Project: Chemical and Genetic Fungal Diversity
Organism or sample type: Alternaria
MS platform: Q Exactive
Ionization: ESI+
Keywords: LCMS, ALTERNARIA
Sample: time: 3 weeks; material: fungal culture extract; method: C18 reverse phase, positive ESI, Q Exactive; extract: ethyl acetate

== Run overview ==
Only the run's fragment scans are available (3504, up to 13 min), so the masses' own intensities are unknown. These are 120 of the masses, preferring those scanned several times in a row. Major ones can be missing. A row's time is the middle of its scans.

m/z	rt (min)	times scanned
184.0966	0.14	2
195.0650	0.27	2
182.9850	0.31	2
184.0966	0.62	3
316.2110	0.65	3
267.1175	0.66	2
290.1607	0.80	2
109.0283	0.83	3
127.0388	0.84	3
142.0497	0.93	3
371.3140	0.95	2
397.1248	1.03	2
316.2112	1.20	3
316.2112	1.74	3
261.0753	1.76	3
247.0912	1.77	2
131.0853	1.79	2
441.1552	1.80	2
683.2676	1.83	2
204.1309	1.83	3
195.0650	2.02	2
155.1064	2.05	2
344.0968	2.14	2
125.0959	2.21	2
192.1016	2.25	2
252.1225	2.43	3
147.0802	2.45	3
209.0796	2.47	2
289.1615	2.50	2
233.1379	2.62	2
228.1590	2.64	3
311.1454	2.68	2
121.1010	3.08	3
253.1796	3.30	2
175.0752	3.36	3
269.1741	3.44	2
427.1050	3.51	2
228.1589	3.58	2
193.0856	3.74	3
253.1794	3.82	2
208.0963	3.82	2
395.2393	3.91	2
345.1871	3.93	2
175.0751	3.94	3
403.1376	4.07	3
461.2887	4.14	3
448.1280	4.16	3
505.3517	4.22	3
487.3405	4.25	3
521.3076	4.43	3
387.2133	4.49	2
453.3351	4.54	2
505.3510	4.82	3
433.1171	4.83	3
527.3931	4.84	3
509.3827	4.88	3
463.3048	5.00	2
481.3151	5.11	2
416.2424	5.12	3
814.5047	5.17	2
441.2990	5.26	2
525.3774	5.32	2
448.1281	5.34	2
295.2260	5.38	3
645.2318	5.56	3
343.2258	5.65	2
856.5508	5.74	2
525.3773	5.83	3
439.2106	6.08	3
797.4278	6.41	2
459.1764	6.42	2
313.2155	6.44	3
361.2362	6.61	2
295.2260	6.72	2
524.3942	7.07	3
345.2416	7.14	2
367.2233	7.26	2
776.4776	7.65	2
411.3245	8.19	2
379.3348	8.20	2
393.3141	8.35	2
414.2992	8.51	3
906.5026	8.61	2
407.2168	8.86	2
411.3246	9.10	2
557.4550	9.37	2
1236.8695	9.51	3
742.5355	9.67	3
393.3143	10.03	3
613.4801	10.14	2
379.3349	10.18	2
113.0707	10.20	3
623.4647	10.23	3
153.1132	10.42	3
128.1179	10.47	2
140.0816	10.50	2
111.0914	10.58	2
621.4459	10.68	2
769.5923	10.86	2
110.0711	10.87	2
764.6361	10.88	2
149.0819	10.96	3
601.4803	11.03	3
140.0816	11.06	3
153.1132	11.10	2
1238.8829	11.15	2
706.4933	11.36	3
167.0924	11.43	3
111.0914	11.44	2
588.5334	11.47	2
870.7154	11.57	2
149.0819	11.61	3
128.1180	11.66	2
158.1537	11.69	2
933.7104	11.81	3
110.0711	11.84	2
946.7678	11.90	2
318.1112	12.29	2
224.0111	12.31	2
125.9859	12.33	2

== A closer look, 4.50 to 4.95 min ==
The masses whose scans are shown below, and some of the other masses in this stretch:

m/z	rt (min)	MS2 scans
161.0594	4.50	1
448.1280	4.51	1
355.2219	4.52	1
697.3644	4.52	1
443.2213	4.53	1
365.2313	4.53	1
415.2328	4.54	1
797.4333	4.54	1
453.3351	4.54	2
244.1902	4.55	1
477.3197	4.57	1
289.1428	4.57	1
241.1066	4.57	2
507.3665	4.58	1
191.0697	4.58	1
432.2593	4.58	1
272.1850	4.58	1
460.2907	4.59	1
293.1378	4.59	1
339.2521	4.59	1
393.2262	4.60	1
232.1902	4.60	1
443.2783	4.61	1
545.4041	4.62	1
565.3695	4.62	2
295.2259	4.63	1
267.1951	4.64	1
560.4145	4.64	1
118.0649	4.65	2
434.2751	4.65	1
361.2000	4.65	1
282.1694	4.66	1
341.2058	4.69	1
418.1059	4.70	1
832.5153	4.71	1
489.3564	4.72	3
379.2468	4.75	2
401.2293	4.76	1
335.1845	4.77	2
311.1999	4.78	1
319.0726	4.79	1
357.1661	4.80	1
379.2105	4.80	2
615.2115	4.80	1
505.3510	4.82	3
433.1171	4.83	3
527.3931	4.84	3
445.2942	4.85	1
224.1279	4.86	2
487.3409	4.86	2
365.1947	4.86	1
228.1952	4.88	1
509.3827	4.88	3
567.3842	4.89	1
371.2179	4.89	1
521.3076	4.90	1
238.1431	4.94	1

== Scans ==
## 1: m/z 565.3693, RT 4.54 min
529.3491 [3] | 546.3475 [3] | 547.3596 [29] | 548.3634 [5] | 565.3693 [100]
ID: C30H54NaO8+; most likely C30H54O8 as [M+Na]+. No structure assigned. (p = 0.86). Class: Prenol lipids.
Annotated peaks: 565.3693 C30H54NaO8+ (precursor); 547.3596 C30H52NaO7+ loss of H2O

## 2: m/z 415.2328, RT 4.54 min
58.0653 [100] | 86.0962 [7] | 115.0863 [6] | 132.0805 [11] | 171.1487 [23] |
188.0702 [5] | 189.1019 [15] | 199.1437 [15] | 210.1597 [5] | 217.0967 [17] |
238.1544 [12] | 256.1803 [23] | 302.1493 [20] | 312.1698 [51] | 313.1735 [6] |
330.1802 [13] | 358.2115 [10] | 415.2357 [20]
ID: Tentoxin, C22H30N4O4, [M+H]+, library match (level 2). SMILES CC(C)CC1NC(=O)C(C)N(C)C(=O)CNC(=O)C(=Cc2ccccc2)N(C)C1=O Regioisomers cannot be ruled out by MS2. Compound class: Organic acids and derivatives > Carboxylic acids and derivatives.
Annotated peaks: 415.2357 C22H31N4O4+ (precursor); 358.2115 C20H28N3O3+ loss of C2H3NO; 330.1802 C18H24N3O3+ loss of C4H7NO; 312.1698 C18H22N3O2+ loss of C4H9NO2; 302.1493 C16H20N3O3+ loss of C6H11NO; 256.1803 C16H22N3+ loss of C6H9NO4; 238.1544 C12H20N3O2+ loss of C10H11NO2; 217.0967 C12H13N2O2+ loss of C10H18N2O2; 210.1597 C11H20N3O+; 199.1437 C10H19N2O2+; 189.1019 C11H13N2O+; 188.0702 C11H10NO2+; 171.1487 C9H19N2O+; 132.0805 C9H10N+; 115.0863 C5H11N2O+; 86.0962 C5H12N+; 58.0653 C3H8N+

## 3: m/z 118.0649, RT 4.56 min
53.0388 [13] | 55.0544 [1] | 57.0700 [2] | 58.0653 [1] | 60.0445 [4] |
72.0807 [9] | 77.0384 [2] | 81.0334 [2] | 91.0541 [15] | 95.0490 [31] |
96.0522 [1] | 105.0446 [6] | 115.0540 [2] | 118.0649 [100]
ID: Best ion formula, uncertain: C8H8N+.

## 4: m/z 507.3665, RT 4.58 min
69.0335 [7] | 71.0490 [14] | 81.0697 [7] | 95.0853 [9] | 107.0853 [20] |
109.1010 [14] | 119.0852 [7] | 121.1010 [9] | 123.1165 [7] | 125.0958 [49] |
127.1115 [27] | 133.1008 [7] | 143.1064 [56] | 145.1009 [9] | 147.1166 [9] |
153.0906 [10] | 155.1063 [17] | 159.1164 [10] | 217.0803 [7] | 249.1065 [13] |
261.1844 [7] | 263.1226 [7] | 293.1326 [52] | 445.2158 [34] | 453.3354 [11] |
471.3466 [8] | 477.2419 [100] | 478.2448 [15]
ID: Composition C30H51O6+; not identified further.

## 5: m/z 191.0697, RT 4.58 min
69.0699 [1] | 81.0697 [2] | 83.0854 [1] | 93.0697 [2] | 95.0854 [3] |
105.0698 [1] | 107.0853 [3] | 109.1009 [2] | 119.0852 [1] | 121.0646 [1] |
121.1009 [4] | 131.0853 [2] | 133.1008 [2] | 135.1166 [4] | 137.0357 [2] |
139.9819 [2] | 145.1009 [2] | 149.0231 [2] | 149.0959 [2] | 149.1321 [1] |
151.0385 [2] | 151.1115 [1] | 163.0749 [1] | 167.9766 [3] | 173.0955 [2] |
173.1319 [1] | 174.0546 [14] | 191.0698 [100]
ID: Best ion formula, uncertain: C11H11O3+. May be an in-source fragment.

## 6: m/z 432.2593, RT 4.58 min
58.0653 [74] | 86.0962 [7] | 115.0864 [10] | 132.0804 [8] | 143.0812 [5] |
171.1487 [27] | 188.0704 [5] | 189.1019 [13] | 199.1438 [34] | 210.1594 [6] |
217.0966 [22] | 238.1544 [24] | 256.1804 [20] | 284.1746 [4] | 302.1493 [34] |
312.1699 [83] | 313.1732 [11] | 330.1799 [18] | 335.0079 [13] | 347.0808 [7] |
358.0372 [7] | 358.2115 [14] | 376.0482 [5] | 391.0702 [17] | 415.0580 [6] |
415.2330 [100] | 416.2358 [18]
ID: Comes out with scan 2, and the two masses fit one molecule, C22H30N4O4, as [M+H]+ there and [M+NH4]+ here. [M+NH4]+ of C22H30N4O4; a weak lead is Tentoxin, CC(C)CC1NC(=O)C(C)N(C)C(=O)CNC(=O)C(=Cc2ccccc2)N(C)C1=O or something close to it. (p = 0.66). Class: Carboxylic acids and derivatives.
Annotated peaks: 415.2330 C22H31N4O4+ loss of NH3; 358.2115 C20H28N3O3+ loss of C2H6N2O; 330.1799 C18H24N3O3+ loss of C4H10N2O; 312.1699 C18H22N3O2+ loss of C4H12N2O2; 302.1493 C16H20N3O3+ loss of C6H14N2O; 284.1746 C17H22N3O+ loss of C5H12N2O3; 256.1804 C16H22N3+ loss of C6H12N2O4; 238.1544 C12H20N3O2+ loss of C10H14N2O2; 217.0966 C12H13N2O2+; 210.1594 C11H20N3O+; 199.1438 C10H19N2O2+; 189.1019 C11H13N2O+; 188.0704 C11H10NO2+; 171.1487 C9H19N2O+; 143.0812 C6H11N2O2+; 132.0804 C9H10N+; 115.0864 C5H11N2O+; 86.0962 C5H12N+; 58.0653 C3H8N+

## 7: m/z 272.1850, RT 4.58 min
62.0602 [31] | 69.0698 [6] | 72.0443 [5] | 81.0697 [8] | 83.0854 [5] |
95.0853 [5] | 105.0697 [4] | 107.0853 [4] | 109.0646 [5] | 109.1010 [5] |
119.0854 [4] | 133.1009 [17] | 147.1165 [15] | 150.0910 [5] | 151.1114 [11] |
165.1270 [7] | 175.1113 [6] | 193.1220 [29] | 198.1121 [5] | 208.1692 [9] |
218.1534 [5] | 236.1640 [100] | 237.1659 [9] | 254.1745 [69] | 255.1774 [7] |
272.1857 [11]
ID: A weak lead: NAE 12:2;O2, C14H25NO4, [M+H]+. (p = 0.52).
Annotated peaks: 272.1857 C14H26NO4+ (precursor); 254.1745 C14H24NO3+ loss of H2O; 236.1640 C14H22NO2+ loss of 2 H2O; 218.1534 C14H20NO+ loss of 3 H2O; 208.1692 C13H22NO+ loss of CH2O2 + H2O; 198.1121 C10H16NO3+ loss of C4H10O; 193.1220 C12H17O2+; 175.1113 C12H15O+; 165.1270 C11H17O+ loss of C3H9NO3; 151.1114 C10H15O+ loss of C4H11NO3; 147.1165 C11H15+; 133.1009 C10H13+; 119.0854 C9H11+; 109.1010 C8H13+ loss of C6H13NO4; 109.0646 C7H9O+ loss of C7H17NO3; 107.0853 C8H11+ loss of C6H15NO4; 105.0697 C8H9+; 95.0853 C7H11+ loss of C7H15NO4; 83.0854 C6H11+ loss of C8H15NO4; 81.0697 C6H9+ loss of C8H17NO4; 72.0443 C3H6NO+; 69.0698 C5H9+; 62.0602 C2H8NO+

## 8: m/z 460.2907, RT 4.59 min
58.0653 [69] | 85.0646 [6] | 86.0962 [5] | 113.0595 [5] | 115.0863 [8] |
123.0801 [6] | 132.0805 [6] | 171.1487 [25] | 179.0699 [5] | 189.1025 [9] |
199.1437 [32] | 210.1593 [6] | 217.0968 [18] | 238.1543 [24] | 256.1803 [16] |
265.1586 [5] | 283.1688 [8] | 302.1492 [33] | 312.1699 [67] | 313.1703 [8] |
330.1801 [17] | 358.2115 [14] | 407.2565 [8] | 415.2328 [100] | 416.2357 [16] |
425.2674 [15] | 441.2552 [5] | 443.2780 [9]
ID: Mass differences fit C2H7N to 415.2328. Small ions: 171.1487 C9H19N2O+, 132.0805 C9H10N+, 123.0801 C8H11O+, 115.0863 C5H11N2O+, 113.0595 C6H9O2+, 85.0646 C5H9O+, 58.0653 C3H8N+. Candidate ion formulas, none certain: C24H38N5O4+, score 0.23.

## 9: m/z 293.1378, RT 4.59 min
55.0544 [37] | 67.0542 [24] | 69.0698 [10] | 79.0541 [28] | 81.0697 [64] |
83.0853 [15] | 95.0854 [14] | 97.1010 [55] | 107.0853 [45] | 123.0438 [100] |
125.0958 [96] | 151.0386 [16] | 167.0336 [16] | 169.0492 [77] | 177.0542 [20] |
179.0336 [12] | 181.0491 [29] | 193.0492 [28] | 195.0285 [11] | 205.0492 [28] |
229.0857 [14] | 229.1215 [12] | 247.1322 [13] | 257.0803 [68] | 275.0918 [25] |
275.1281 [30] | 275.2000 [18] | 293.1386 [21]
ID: Likely curvularin, CC1CCCCCC(=O)c2c(O)cc(O)cc2CC(=O)O1 or a close isomer (C16H20O5, [M+H]+). (p = 0.78).
Structure candidates for C16H20O5 [M+H]+, most likely first: 0.48 curvularin, CC1CCCCCC(=O)c2c(O)cc(O)cc2CC(=O)O1; 0.03 CC1CCCCCC(=O)c2c(CC(=O)O)cc(O)cc2O1; 0.49 other
Annotated peaks: 293.1386 C16H21O5+ (precursor); 275.1281 C16H19O4+ loss of H2O; 247.1322 C15H19O3+ loss of CH2O2; 229.1215 C15H17O2+ loss of CH2O2 + H2O; 229.0857 C14H13O3+; 205.0492 C11H9O4+ loss of C5H12O; 195.0285 C9H7O5+ loss of C7H14; 193.0492 C10H9O4+ loss of C6H12O; 181.0491 C9H9O4+ loss of C7H12O; 179.0336 C9H7O4+ loss of C7H14O; 177.0542 C10H9O3+ loss of C6H12O2; 169.0492 C8H9O4+ loss of C8H12O; 167.0336 C8H7O4+ loss of C8H14O; 151.0386 C8H7O3+ loss of C8H14O2; 125.0958 C8H13O+ loss of C8H8O4; 123.0438 C7H7O2+ loss of C9H14O3; 107.0853 C8H11+ loss of C8H10O5; 97.1010 C7H13+ loss of C9H8O5; 95.0854 C7H11+ loss of C9H10O5; 83.0853 C6H11+; 81.0697 C6H9+; 79.0541 C6H7+; 69.0698 C5H9+; 67.0542 C5H7+; 55.0544 C4H7+

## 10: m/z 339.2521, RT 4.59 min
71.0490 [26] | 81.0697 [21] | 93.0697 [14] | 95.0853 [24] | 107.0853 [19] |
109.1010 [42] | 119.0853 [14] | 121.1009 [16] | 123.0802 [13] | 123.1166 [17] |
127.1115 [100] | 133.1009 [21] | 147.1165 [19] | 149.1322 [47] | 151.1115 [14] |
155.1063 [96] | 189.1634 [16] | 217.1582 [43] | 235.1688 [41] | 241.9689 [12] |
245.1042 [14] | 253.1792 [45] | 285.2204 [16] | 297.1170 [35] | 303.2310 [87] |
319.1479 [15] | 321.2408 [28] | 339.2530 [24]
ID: Composition C20H35O4+; not identified further. (p = 1.00).
Annotated peaks: 339.2530 C20H35O4+ (precursor); 321.2408 C20H33O3+ loss of H2O; 303.2310 C20H31O2+ loss of 2 H2O; 285.2204 C20H29O+ loss of 3 H2O; 253.1792 C15H25O3+ loss of C5H10O; 235.1688 C15H23O2+ loss of C5H12O2; 189.1634 C14H21+ loss of C6H14O4; 155.1063 C9H15O2+ loss of C11H20O2; 151.1115 C10H15O+ loss of C10H20O3; 149.1322 C11H17+ loss of C9H18O4; 147.1165 C11H15+ loss of C9H20O4; 133.1009 C10H13+; 127.1115 C8H15O+; 123.1166 C9H15+; 123.0802 C8H11O+; 119.0853 C9H11+; 109.1010 C8H13+; 107.0853 C8H11+; 95.0853 C7H11+; 93.0697 C7H9+; 81.0697 C6H9+; 71.0490 C4H7O+

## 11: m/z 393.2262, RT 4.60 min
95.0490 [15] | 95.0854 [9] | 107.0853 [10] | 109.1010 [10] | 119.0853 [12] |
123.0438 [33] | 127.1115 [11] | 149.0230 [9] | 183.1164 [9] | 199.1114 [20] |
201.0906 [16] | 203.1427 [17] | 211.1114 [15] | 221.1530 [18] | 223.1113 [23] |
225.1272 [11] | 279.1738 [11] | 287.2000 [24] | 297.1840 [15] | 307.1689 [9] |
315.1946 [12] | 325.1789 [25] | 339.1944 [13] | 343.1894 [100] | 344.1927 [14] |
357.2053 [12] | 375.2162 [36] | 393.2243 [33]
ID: Composition C22H33O6+; not identified further. (p = 1.00). Class: Prenol lipids.
Annotated peaks: 393.2243 C22H33O6+ (precursor); 375.2162 C22H31O5+ loss of H2O; 357.2053 C22H29O4+ loss of 2 H2O; 343.1894 C21H27O4+; 339.1944 C22H27O3+ loss of 3 H2O; 325.1789 C21H25O3+; 315.1946 C20H27O3+ loss of C2H6O3; 307.1689 C21H23O2+; 297.1840 C20H25O2+; 287.2000 C19H27O2+ loss of C3H6O4; 279.1738 C20H23O+; 221.1530 C14H21O2+ loss of C8H12O4; 211.1114 C15H15O+; 203.1427 C14H19O+ loss of C8H14O5; 201.0906 C13H13O2+ loss of C9H20O4; 199.1114 C14H15O+ loss of C8H18O5; 183.1164 C14H15+; 149.0230 C8H5O3+; 127.1115 C8H15O+; 123.0438 C7H7O2+; 119.0853 C9H11+; 109.1010 C8H13+; 107.0853 C8H11+; 95.0854 C7H11+; 95.0490 C6H7O+

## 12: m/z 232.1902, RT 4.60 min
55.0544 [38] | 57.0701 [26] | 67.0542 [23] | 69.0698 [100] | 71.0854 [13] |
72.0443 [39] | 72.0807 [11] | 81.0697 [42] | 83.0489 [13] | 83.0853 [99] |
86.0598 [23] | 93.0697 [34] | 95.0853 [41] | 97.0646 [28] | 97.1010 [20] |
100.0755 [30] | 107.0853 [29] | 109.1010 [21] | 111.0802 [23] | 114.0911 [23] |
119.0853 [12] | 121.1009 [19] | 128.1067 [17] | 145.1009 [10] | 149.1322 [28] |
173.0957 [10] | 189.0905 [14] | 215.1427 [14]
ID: Composition C12H26NO3+; not identified further. (p = 0.91).
Annotated peaks: 149.1322 C11H17+; 128.1067 C7H14NO+ loss of C5H12O2; 119.0853 C9H11+; 114.0911 C6H12NO+ loss of C6H14O2; 111.0802 C7H11O+; 109.1010 C8H13+; 107.0853 C8H11+; 100.0755 C5H10NO+ loss of C7H16O2; 97.1010 C7H13+ loss of C5H13NO3; 97.0646 C6H9O+; 95.0853 C7H11+; 93.0697 C7H9+; 86.0598 C4H8NO+ loss of C8H18O2; 83.0853 C6H11+ loss of C6H15NO3; 83.0489 C5H7O+; 81.0697 C6H9+; 72.0807 C4H10N+ loss of C8H16O3; 72.0443 C3H6NO+ loss of C9H20O2; 71.0854 C5H11+ loss of C7H15NO3; 69.0698 C5H9+ loss of C7H17NO3; 67.0542 C5H7+; 57.0701 C4H9+ loss of C8H17NO3; 55.0544 C4H7+ loss of C8H19NO3

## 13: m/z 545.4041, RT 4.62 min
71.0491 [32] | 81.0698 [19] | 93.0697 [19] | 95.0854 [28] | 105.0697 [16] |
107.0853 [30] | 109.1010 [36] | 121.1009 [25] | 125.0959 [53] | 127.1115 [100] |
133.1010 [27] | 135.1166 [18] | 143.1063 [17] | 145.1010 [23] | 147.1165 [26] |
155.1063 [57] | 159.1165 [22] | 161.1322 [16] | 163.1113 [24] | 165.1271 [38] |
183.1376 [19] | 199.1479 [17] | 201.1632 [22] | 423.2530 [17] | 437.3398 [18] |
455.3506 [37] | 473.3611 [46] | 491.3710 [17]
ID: Best ion formula, uncertain: C30H57O8+. Another ion of the same compound would help confirm this. (p = 0.88).
Annotated peaks: 491.3710 C30H51O5+ loss of 3 H2O; 473.3611 C30H49O4+; 455.3506 C30H47O3+; 201.1632 C15H21+; 199.1479 C15H19+; 183.1376 C11H19O2+; 165.1271 C11H17O+; 163.1113 C11H15O+; 161.1322 C12H17+; 159.1165 C12H15+; 155.1063 C9H15O2+; 147.1165 C11H15+; 145.1010 C11H13+; 143.1063 C8H15O2+; 135.1166 C10H15+; 133.1010 C10H13+; 127.1115 C8H15O+; 125.0959 C8H13O+; 109.1010 C8H13+; 107.0853 C8H11+; 105.0697 C8H9+; 95.0854 C7H11+; 93.0697 C7H9+; 81.0698 C6H9+; 71.0491 C4H7O+

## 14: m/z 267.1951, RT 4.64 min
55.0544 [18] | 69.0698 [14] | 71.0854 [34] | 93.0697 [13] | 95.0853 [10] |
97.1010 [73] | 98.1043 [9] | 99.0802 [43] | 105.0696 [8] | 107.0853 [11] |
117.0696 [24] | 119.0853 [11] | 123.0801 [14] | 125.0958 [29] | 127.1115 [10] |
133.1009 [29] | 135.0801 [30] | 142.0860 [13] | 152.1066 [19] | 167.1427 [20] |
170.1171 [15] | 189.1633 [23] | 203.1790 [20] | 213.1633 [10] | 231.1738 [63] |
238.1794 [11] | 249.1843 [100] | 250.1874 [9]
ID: Composition C16H27O3+; not identified further. (p = 0.99).
Annotated peaks: 249.1843 C16H25O2+ loss of H2O; 231.1738 C16H23O+ loss of 2 H2O; 213.1633 C16H21+ loss of 3 H2O; 203.1790 C15H23+ loss of CH2O2 + H2O; 189.1633 C14H21+ loss of C2H6O3; 167.1427 C11H19O+ loss of C5H8O2; 135.0801 C9H11O+ loss of C7H16O2; 133.1009 C10H13+ loss of C6H14O3; 127.1115 C8H15O+ loss of C8H12O2; 125.0958 C8H13O+ loss of C8H14O2; 123.0801 C8H11O+ loss of C8H16O2; 119.0853 C9H11+ loss of C7H16O3; 117.0696 C9H9+; 107.0853 C8H11+ loss of C8H16O3; 105.0696 C8H9+ loss of C8H18O3; 99.0802 C6H11O+ loss of C10H16O2; 97.1010 C7H13+ loss of C9H14O3; 95.0853 C7H11+ loss of C9H16O3; 93.0697 C7H9+ loss of C9H18O3; 71.0854 C5H11+ loss of C11H16O3; 69.0698 C5H9+ loss of C11H18O3; 55.0544 C4H7+

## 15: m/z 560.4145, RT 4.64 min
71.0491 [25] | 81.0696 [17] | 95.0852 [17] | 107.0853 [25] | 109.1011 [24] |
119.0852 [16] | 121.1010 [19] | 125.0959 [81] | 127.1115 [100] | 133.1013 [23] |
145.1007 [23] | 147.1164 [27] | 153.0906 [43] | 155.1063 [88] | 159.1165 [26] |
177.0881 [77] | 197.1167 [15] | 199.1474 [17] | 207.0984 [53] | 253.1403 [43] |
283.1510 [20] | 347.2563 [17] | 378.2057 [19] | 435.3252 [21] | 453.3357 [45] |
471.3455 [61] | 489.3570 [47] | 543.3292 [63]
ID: Best ion formula, uncertain: C30H58NO8+. The call may need more than this one scan. (p = 0.60).
Annotated peaks: 489.3570 C30H49O5+; 471.3455 C30H47O4+; 199.1474 C15H19+; 197.1167 C11H17O3+; 159.1165 C12H15+; 155.1063 C9H15O2+; 153.0906 C9H13O2+; 147.1164 C11H15+; 145.1007 C11H13+; 133.1013 C10H13+; 127.1115 C8H15O+; 125.0959 C8H13O+; 119.0852 C9H11+; 109.1011 C8H13+; 107.0853 C8H11+; 95.0852 C7H11+; 81.0696 C6H9+; 71.0491 C4H7O+

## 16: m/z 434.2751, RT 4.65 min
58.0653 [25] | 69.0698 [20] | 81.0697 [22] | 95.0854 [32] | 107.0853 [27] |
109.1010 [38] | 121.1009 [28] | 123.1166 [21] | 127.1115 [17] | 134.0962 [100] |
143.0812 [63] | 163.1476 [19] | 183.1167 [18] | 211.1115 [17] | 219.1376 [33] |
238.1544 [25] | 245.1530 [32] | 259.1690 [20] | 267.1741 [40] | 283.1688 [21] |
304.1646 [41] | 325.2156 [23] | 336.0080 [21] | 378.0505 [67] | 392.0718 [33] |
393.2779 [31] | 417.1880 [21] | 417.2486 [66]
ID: C22H36N5O4+; most likely C22H32N4O4 as [M+NH4]+. No structure assigned. (p = 0.90). Class: Carboxylic acids and derivatives. This scan alone may not settle the call.
Annotated peaks: 417.2486 C22H33N4O4+ loss of NH3; 304.1646 C16H22N3O3+ loss of C6H14N2O; 283.1688 C19H23O2+ loss of C3H13N5O2; 267.1741 C19H23O+ loss of C3H13N5O3; 259.1690 C17H23O2+ loss of C5H13N5O2; 245.1530 C16H21O2+ loss of C6H15N5O2; 238.1544 C12H20N3O2+ loss of C10H16N2O2; 219.1376 C14H19O2+; 211.1115 C15H15O+; 183.1167 C14H15+; 163.1476 C12H19+; 143.0812 C6H11N2O2+; 134.0962 C9H12N+; 127.1115 C8H15O+; 123.1166 C9H15+; 109.1010 C8H13+; 107.0853 C8H11+; 95.0854 C7H11+; 81.0697 C6H9+; 69.0698 C5H9+; 58.0653 C3H8N+

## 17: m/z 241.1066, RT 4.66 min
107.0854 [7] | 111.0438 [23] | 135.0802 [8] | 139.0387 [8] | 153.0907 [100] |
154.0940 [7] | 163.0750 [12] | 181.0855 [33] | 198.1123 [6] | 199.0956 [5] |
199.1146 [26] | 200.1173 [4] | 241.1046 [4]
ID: C12H17O5+; most likely C12H16O5 as [M+H]+. No structure assigned. (p = 0.90).
Annotated peaks: 241.1046 C12H17O5+ (precursor); 199.0956 C10H15O4+ loss of C2H2O; 181.0855 C10H13O3+ loss of C2H4O2; 163.0750 C10H11O2+ loss of C2H6O3; 153.0907 C9H13O2+ loss of C3H4O3; 139.0387 C7H7O3+ loss of C5H10O2; 135.0802 C9H11O+ loss of C3H6O4; 111.0438 C6H7O2+ loss of C6H10O3; 107.0854 C8H11+ loss of C4H6O5

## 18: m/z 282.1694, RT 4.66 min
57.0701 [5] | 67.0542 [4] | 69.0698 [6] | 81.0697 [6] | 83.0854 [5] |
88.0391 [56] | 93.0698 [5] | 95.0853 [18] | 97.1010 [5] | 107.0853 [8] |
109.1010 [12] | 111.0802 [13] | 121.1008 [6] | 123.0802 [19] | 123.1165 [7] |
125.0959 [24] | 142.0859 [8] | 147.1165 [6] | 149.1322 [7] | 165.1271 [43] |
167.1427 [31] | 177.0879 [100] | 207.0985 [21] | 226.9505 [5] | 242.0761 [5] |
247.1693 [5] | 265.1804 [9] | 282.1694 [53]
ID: Composition C15H24NO4+; not identified further. (p = 0.91).
Annotated peaks: 282.1694 C15H24NO4+ (precursor); 167.1427 C11H19O+ loss of C4H5NO3; 165.1271 C11H17O+ loss of C4H7NO3; 149.1322 C11H17+ loss of C4H7NO4; 147.1165 C11H15+ loss of C4H9NO4; 142.0859 C7H12NO2+ loss of C8H12O2; 125.0959 C8H13O+ loss of C7H11NO3; 123.1165 C9H15+ loss of C6H9NO4; 123.0802 C8H11O+ loss of C7H13NO3; 111.0802 C7H11O+ loss of C8H13NO3; 109.1010 C8H13+ loss of C7H11NO4; 107.0853 C8H11+ loss of C7H13NO4; 97.1010 C7H13+ loss of C8H11NO4; 95.0853 C7H11+ loss of C8H13NO4; 93.0698 C7H9+ loss of C8H15NO4; 88.0391 C3H6NO2+ loss of C12H18O2; 83.0854 C6H11+ loss of C9H13NO4; 81.0697 C6H9+; 69.0698 C5H9+; 67.0542 C5H7+; 57.0701 C4H9+

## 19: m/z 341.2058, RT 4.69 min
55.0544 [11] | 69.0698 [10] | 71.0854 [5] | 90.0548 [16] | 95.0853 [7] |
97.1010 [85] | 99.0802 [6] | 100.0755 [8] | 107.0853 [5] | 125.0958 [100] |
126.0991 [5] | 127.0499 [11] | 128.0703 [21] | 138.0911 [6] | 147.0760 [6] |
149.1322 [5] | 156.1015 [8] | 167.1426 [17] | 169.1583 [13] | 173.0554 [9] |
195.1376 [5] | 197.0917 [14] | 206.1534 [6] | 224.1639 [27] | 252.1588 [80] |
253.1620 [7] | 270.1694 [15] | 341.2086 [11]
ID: Best ion formula, uncertain: C17H29N2O5+. (p = 0.81).
Annotated peaks: 341.2086 C17H29N2O5+ (precursor); 270.1694 C14H24NO4+ loss of C3H5NO; 252.1588 C14H22NO3+ loss of C3H7NO2; 224.1639 C13H22NO2+ loss of C4H7NO3; 206.1534 C13H20NO+ loss of C4H9NO4; 197.0917 C9H13N2O3+ loss of C8H16O2; 195.1376 C12H19O2+ loss of C5H10N2O3; 173.0554 C6H9N2O4+ loss of C11H20O; 169.1583 C11H21O+ loss of C6H8N2O4; 167.1426 C11H19O+ loss of C6H10N2O4; 156.1015 C8H14NO2+ loss of C9H15NO3; 149.1322 C11H17+ loss of C6H12N2O5; 147.0760 C5H11N2O3+ loss of C12H18O2; 138.0911 C8H12NO+; 128.0703 C6H10NO2+; 127.0499 C5H7N2O2+; 125.0958 C8H13O+; 107.0853 C8H11+; 100.0755 C5H10NO+; 99.0802 C6H11O+; 97.1010 C7H13+; 95.0853 C7H11+; 90.0548 C3H8NO2+; 71.0854 C5H11+; 69.0698 C5H9+; 55.0544 C4H7+

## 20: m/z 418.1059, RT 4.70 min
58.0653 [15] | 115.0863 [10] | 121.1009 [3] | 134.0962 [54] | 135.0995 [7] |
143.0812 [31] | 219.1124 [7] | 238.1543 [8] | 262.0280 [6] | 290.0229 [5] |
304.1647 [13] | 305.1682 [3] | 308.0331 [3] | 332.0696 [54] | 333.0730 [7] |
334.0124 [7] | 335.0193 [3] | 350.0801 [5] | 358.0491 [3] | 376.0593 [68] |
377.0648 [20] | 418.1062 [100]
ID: Mass differences fit C3H6 to 376.0593. Candidate ion formulas, none certain: C19H20N3O6S+, score 0.83. The first would be C19H19N3O6S as [M+H]+. If C19H20N3O6S+: assigned product ions: 376.0593 C16H14N3O6S+, 358.0491 C16H12N3O5S+, 350.0801 C15H16N3O5S+, 334.0124 C13H8N3O6S+, 332.0696 C15H14N3O4S+, 308.0331 C12H10N3O5S+, 290.0229 C12H8N3O4S+, 262.0280 C11H8N3O3S+, 219.1124 C12H15N2O2+, 143.0812 C6H11N2O2+, 134.0962 C9H12N+, 115.0863 C5H11N2O+, 58.0653 C3H8N+.

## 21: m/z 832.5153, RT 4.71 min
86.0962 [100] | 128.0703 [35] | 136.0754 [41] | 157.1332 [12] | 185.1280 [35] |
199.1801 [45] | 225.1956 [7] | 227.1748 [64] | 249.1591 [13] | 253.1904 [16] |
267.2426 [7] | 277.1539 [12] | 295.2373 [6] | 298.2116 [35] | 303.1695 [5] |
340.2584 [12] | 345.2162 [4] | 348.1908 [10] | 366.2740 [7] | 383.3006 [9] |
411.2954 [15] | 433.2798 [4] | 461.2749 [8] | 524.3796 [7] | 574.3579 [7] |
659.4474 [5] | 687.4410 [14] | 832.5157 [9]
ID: Best ion formula, uncertain: C42H70N7O10+. (p = 0.56).
Annotated peaks: 832.5157 C42H70N7O10+ (precursor); 687.4410 C36H59N6O7+ loss of C6H11NO3; 383.3006 C20H39N4O3+; 366.2740 C20H36N3O3+; 348.1908 C18H26N3O4+; 345.2162 C20H29N2O3+; 340.2584 C18H34N3O3+; 303.1695 C17H23N2O3+; 298.2116 C15H28N3O3+; 295.2373 C17H31N2O2+; 277.1539 C15H21N2O3+; 267.2426 C16H31N2O+; 253.1904 C14H25N2O2+; 249.1591 C14H21N2O2+; 227.1748 C12H23N2O2+; 225.1956 C13H25N2O+; 199.1801 C11H23N2O+; 185.1280 C9H17N2O2+; 157.1332 C8H17N2O+; 136.0754 C8H10NO+; 128.0703 C6H10NO2+; 86.0962 C5H12N+

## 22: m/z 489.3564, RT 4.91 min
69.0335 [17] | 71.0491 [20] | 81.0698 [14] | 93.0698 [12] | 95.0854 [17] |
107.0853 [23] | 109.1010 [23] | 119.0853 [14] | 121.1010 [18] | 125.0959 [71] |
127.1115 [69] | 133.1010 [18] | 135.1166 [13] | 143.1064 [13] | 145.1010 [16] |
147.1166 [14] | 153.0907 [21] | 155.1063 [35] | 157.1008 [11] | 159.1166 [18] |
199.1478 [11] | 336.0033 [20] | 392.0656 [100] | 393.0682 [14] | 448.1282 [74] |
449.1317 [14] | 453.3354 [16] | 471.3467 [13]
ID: Composition C30H49O5+; not identified further. (p = 0.99).
Annotated peaks: 471.3467 C30H47O4+ loss of H2O; 453.3354 C30H45O3+ loss of 2 H2O; 199.1478 C15H19+; 159.1166 C12H15+; 157.1008 C12H13+; 155.1063 C9H15O2+; 153.0907 C9H13O2+; 147.1166 C11H15+; 145.1010 C11H13+; 143.1064 C8H15O2+; 135.1166 C10H15+; 133.1010 C10H13+; 127.1115 C8H15O+; 125.0959 C8H13O+; 119.0853 C9H11+; 109.1010 C8H13+; 107.0853 C8H11+; 95.0854 C7H11+; 93.0698 C7H9+; 81.0698 C6H9+; 71.0491 C4H7O+; 69.0335 C4H5O+

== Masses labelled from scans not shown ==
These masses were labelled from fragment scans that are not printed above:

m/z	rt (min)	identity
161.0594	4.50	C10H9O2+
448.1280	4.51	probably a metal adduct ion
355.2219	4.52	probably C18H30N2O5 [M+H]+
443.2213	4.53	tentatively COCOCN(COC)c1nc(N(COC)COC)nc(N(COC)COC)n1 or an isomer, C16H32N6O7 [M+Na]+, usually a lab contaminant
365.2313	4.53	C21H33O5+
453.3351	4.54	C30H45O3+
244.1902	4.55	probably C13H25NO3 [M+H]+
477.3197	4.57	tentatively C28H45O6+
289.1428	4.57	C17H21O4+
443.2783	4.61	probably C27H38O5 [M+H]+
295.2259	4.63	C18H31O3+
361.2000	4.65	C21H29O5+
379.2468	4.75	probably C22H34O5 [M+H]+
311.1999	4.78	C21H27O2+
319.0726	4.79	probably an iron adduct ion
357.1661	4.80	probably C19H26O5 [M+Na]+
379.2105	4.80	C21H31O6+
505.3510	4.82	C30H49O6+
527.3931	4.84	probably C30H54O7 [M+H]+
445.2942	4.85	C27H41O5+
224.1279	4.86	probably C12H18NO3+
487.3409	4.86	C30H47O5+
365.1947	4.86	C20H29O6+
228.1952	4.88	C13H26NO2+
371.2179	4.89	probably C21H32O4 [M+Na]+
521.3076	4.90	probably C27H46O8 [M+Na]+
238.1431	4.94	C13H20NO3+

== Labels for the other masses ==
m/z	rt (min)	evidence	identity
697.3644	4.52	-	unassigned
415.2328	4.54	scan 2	putatively Tentoxin or an isomer, C22H30N4O4 [M+H]+
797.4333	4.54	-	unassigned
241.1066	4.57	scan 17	probably C12H16O5 [M+H]+
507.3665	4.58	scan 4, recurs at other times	probably C30H51O6+ (perhaps background, or a peak's tail)
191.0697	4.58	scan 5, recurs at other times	tentatively C11H11O3+ (perhaps background, or a peak's tail)
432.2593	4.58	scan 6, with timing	probably [M+NH4]+ of the molecule that gives 415.2328 (putatively Tentoxin or an isomer)
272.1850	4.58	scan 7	tentatively NAE 12:2;O2, C14H25NO4 [M+H]+
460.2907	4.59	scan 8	unassigned
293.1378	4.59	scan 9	likely curvularin or an isomer, C16H20O5 [M+H]+
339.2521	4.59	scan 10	C20H35O4+
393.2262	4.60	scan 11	C22H33O6+
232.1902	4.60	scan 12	C12H26NO3+
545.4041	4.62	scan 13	tentatively C30H57O8+
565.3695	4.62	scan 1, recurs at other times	probably C30H54O8 [M+Na]+ (perhaps background, or a peak's tail)
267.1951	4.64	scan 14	C16H27O3+
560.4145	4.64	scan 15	tentatively C30H58NO8+
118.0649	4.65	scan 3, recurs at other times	tentatively C8H8N+ (perhaps background, or a peak's tail)
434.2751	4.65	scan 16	probably C22H32N4O4 [M+NH4]+
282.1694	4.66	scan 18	C15H24NO4+
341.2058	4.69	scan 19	tentatively C17H29N2O5+
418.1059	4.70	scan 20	unassigned
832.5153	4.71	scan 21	tentatively C42H70N7O10+
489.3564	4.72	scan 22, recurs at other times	C30H49O5+ (perhaps background, or a peak's tail)
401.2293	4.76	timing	probably [M+Na]+ of the molecule that gives 379.2468 (C22H34O5)
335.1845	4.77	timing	probably [M+H]+ of the molecule that gives 357.1661 (C19H26O5)
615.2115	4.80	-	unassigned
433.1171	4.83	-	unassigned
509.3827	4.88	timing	probably [M+H-H2O]+ of the molecule that gives 527.3931 (C30H54O7)
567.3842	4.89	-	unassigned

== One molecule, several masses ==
- At 4.54 min, 2 masses probably come from one molecule, putatively Tentoxin or an isomer (C22H30N4O4): 415.2328 [M+H]+ and 432.2593 [M+NH4]+.
- At 4.75 min, 2 masses probably come from one molecule, C22H34O5: 379.2468 [M+H]+ and 401.2293 [M+Na]+.
- At 4.80 min, 2 masses probably come from one molecule, C19H26O5: 357.1661 [M+Na]+ and 335.1845 [M+H]+.
- At 4.84 min, 2 masses probably come from one molecule, C30H54O7: 527.3931 [M+H]+ and 509.3827 [M+H-H2O]+.